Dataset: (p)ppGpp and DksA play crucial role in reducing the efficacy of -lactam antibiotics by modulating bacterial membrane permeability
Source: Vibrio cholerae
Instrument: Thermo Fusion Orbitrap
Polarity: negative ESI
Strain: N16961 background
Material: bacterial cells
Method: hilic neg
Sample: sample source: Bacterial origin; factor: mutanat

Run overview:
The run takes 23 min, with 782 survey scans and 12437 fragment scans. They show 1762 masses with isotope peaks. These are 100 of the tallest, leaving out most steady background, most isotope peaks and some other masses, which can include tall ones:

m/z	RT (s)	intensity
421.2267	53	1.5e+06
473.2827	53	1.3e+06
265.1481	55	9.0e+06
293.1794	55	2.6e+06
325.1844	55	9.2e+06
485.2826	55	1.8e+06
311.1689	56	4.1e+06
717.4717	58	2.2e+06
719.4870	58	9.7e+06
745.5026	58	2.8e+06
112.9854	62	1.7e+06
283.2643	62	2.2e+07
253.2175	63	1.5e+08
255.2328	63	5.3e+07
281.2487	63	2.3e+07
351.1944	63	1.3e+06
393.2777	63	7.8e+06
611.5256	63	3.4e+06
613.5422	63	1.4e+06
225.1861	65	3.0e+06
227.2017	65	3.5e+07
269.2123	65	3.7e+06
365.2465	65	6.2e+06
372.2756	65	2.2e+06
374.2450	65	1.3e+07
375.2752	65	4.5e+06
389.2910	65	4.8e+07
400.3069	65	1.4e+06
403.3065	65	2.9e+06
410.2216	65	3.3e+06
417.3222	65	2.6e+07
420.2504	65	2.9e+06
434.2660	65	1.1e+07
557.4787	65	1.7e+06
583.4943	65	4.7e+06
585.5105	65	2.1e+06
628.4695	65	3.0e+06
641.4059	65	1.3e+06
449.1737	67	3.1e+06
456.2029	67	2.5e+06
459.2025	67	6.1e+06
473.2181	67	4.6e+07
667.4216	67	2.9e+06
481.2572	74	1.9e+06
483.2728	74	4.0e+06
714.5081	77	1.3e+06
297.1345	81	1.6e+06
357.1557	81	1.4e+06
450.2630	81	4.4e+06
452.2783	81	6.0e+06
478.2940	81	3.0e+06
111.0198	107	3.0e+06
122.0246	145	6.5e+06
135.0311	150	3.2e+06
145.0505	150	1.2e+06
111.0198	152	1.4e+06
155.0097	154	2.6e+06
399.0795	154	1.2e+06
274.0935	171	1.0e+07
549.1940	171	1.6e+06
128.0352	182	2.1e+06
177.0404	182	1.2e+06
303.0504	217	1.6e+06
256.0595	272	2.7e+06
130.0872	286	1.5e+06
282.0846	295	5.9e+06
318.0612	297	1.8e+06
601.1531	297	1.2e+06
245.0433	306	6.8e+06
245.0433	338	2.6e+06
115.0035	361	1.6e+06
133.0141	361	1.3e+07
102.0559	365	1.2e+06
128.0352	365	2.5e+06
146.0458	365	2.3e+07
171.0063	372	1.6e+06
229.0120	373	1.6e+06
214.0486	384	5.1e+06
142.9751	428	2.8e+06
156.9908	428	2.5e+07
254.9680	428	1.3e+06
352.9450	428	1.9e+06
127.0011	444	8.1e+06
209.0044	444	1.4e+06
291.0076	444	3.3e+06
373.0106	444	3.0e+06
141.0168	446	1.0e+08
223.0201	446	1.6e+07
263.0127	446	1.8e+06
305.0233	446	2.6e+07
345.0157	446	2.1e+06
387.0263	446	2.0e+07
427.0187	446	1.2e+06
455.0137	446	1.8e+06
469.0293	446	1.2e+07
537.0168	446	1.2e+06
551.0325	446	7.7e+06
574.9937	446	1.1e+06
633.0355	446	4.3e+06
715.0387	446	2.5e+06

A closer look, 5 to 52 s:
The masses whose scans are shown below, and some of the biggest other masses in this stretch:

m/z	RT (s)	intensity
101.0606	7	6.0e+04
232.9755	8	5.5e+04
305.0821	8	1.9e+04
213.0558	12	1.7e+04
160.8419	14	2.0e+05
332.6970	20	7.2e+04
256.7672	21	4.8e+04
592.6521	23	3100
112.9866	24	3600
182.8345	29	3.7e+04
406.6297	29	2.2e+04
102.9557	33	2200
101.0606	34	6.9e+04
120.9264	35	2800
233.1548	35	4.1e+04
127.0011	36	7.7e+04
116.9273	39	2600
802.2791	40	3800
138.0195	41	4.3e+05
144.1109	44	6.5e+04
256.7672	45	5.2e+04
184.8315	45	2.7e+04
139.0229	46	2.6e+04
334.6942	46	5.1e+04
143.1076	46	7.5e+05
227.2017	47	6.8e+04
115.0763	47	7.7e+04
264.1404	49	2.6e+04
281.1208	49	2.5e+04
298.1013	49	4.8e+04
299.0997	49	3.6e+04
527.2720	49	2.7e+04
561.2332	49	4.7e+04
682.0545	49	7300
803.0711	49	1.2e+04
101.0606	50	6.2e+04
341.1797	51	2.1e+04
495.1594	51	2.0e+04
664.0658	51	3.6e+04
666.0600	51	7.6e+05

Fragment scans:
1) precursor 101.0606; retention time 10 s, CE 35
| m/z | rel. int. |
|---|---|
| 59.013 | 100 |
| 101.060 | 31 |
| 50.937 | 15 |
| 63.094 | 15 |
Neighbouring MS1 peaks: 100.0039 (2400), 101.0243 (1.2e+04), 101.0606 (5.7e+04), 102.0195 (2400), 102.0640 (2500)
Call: Tentative composition C5H9O2-. (p = 0.64).
Peak formulas, by exact mass: 101.060 = C5H9O2- precursor | 59.013 = C2H3O2-

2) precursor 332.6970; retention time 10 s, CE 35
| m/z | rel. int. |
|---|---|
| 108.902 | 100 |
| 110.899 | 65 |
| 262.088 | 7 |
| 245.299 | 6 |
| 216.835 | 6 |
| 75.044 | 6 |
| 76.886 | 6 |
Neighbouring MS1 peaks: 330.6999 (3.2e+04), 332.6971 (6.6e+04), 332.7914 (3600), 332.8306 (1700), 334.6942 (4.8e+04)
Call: Reads as inorganic or metal-containing ion. This scan alone may not settle the call. (p = 0.78)

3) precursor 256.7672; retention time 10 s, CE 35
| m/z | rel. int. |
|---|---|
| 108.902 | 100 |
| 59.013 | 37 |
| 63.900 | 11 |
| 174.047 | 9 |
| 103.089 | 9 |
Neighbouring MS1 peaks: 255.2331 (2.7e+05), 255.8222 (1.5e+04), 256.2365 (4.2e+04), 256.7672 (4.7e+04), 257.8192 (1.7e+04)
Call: Reads as inorganic or metal-containing ion. This scan alone may not settle the call. (p = 0.78)

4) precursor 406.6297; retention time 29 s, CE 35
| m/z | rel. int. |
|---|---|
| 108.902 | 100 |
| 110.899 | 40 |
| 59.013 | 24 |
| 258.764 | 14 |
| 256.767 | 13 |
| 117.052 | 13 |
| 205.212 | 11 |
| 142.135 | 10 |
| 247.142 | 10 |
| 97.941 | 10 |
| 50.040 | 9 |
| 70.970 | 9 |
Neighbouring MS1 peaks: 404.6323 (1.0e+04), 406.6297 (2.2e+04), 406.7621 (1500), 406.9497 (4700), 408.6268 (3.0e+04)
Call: Reads as inorganic or metal-containing ion. (p = 0.80)

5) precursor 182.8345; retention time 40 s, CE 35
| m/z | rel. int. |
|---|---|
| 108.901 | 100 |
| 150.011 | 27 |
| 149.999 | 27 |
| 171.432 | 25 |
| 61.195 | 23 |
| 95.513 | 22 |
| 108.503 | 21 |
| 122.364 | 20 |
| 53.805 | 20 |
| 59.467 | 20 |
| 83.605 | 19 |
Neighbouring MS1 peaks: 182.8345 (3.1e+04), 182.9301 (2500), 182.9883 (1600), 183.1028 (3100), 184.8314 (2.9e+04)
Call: Reads as inorganic or metal-containing ion. This scan alone may not settle the call. (p = 0.78)

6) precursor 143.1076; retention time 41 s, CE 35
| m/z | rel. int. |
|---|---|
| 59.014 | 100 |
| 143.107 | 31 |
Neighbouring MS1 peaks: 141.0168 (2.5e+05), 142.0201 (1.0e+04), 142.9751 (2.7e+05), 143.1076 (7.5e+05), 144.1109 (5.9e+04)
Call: Ion C8H15O2-, likely [M-H]- of C8H16O2; structure open. (p = 0.73).
Peak formulas, by exact mass: 143.107 = C8H15O2- precursor | 59.014 = C2H3O2-
Candidates for C8H16O2 [M-H]-, with the chance of each: Hexyl acetate, CCCCCCOC(C)=O (0.25) | not listed (0.75)

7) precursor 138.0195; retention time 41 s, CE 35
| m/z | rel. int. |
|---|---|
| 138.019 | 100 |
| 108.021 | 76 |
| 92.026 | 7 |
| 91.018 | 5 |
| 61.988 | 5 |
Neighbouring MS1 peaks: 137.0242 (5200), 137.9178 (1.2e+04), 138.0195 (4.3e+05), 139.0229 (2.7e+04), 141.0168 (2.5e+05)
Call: Ion C6H4NO3-, likely [M-H]- of C6H5NO3; structure open.

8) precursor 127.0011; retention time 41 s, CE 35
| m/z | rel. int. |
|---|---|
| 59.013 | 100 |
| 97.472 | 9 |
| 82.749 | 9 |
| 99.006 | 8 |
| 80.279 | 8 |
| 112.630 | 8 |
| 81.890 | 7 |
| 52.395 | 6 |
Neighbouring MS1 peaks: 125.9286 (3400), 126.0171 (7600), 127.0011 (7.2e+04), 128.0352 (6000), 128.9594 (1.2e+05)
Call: Tentative composition C3H2F3O2-. This scan alone may not settle the call. Some main peaks are unassigned, so the spectrum may be mixed.

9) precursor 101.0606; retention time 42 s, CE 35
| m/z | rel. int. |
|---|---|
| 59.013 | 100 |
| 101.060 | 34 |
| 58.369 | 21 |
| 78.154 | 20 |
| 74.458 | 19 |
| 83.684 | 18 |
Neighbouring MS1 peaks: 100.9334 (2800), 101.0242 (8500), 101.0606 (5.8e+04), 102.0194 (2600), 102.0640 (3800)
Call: Ion C5H9O2-, likely [M-H]- of C5H10O2; structure open. This scan alone may not settle the call. (p = 0.72).
Peak formulas, by exact mass: 101.060 = C5H9O2- precursor | 59.013 = C2H3O2-

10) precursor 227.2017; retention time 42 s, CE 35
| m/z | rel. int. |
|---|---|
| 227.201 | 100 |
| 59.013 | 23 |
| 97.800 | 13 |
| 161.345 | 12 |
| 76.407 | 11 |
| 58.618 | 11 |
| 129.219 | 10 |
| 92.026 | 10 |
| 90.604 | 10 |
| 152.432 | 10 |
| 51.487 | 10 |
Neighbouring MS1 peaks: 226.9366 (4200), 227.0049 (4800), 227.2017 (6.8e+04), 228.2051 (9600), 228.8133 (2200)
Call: The ion is C14H27O2-. This scan alone may not settle the call.

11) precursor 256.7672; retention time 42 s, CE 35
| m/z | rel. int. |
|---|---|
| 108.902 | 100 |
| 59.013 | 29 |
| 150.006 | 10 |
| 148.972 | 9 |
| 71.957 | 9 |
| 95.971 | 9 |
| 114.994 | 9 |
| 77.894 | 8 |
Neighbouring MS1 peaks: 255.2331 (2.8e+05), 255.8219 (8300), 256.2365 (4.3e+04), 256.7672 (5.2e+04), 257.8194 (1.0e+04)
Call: Reads as inorganic or metal-containing ion. This scan alone may not settle the call. (p = 0.78)

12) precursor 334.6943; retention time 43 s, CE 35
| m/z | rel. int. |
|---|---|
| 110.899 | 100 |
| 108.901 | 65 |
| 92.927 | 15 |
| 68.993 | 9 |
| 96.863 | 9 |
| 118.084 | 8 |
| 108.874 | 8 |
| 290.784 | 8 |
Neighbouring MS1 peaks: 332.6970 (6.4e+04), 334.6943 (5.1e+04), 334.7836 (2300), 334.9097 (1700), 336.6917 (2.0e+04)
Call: Reads as inorganic or metal-containing ion. (p = 0.80)

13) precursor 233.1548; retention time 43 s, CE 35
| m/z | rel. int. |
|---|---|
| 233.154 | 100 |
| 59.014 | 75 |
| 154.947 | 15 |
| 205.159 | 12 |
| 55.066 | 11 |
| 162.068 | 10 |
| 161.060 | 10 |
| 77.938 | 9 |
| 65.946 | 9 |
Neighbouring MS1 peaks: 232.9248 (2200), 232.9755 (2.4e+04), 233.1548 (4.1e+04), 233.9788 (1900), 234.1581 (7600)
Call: Ion C15H21O2-, likely [M-H]- of C15H22O2; structure open. (p = 0.78).
Peak formulas, by exact mass: 233.154 = C15H21O2- precursor | 205.159 = C14H21O- | 162.068 = C10H10O2-• | 161.060 = C10H9O2- | 59.014 = C2H3O2-

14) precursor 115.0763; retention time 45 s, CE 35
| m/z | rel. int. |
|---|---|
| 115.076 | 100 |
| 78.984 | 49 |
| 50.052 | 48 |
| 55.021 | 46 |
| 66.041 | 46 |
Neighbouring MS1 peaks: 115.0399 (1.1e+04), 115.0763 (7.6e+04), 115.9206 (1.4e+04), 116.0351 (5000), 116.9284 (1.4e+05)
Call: Tentative composition C6H11O2-. This scan alone may not settle the call. Some main peaks are unassigned, so the spectrum may be mixed.

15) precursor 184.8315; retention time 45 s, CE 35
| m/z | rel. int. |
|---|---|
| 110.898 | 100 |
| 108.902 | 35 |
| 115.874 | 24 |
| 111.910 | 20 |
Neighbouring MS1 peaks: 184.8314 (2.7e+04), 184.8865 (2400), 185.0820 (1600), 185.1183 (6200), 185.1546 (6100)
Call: Reads as inorganic or metal-containing ion. (p = 0.65)

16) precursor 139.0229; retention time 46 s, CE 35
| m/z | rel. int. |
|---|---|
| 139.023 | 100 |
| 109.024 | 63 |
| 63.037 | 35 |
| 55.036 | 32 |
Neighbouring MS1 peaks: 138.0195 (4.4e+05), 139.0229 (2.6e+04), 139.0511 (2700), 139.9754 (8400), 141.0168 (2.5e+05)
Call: Tentative composition C6H4NO3-. What was isolated is the M+1 isotope of that ion.

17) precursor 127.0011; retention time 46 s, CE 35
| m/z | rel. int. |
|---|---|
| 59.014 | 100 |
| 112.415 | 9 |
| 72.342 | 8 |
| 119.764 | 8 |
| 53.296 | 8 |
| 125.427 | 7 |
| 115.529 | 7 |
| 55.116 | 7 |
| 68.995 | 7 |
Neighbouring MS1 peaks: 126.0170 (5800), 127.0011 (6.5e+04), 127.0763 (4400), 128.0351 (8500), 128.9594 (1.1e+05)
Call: Tentative composition C3H2F3O2-. This scan alone may not settle the call. Some main peaks are unassigned, so the spectrum may be mixed.

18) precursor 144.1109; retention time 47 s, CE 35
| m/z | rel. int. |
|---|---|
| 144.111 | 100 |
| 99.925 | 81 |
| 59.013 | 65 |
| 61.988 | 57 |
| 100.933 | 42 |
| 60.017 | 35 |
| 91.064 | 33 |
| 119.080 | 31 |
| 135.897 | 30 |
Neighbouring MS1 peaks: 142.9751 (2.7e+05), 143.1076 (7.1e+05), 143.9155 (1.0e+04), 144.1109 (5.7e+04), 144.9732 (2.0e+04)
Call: Tentative composition C8H15O2-. What was isolated is the M+1 isotope of that ion.

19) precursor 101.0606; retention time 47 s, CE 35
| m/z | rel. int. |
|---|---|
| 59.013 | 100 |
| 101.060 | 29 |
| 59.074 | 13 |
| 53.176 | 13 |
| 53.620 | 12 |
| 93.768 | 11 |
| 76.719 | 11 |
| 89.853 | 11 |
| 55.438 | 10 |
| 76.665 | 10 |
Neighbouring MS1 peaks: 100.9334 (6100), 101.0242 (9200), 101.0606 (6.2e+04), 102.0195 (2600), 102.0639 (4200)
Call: Tentative composition C5H9O2-. (p = 0.66).
Peak formulas, by exact mass: 101.060 = C5H9O2- precursor | 59.013 = C2H3O2-
Candidates for C5H10O2 [M-H]-, with the chance of each: Propyl acetate, CCCOC(C)=O (0.19) | Isopropyl acetate, CC(=O)OC(C)C (0.08) | not listed (0.73)

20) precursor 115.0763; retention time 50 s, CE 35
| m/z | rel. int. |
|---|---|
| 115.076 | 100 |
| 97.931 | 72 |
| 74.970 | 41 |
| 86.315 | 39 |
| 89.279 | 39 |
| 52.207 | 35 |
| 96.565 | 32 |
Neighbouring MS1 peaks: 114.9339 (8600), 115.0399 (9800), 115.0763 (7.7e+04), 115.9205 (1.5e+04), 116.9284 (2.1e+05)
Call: Tentative composition C6H11O2-. This scan alone may not settle the call. Some main peaks are unassigned, so the spectrum may be mixed.

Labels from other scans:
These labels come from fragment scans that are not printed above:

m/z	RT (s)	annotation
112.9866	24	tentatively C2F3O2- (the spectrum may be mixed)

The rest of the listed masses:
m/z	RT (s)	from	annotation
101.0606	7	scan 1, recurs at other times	tentatively C5H9O2- (perhaps background, or a peak's tail)
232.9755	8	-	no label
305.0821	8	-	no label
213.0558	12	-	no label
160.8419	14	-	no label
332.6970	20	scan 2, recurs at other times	probably an inorganic or metal-containing ion (perhaps background, or a peak's tail)
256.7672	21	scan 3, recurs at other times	probably an inorganic or metal-containing ion (perhaps background, or a peak's tail)
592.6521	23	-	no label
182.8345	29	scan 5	probably an inorganic or metal-containing ion
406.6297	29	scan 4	probably an inorganic or metal-containing ion
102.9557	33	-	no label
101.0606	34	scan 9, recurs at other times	probably C5H10O2 [M-H]- (perhaps background, or a peak's tail)
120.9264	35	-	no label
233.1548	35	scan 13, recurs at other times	probably C15H22O2 [M-H]- (perhaps background, or a peak's tail)
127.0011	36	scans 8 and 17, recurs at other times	tentatively C3H2F3O2- (the spectrum may be mixed) (perhaps background, or a peak's tail)
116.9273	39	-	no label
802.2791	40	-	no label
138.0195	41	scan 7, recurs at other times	probably C6H5NO3 [M-H]- (perhaps background, or a peak's tail)
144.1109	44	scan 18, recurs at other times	perhaps an isotope peak of C8H15O2- (perhaps background, or a peak's tail)
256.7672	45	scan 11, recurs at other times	probably an inorganic or metal-containing ion (perhaps background, or a peak's tail)
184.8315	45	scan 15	probably an inorganic or metal-containing ion
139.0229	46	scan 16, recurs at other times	perhaps an isotope peak of C6H4NO3- (perhaps background, or a peak's tail)
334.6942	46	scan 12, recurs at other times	probably an inorganic or metal-containing ion (perhaps background, or a peak's tail)
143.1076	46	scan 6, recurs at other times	probably C8H16O2 [M-H]- (perhaps background, or a peak's tail)
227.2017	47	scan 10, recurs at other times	probably C14H27O2- (perhaps background, or a peak's tail)
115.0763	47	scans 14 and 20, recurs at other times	tentatively C6H11O2- (the spectrum may be mixed) (perhaps background, or a peak's tail)
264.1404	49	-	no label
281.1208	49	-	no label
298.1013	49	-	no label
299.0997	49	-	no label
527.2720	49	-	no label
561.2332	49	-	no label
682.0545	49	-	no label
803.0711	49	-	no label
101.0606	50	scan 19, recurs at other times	tentatively C5H9O2- (perhaps background, or a peak's tail)
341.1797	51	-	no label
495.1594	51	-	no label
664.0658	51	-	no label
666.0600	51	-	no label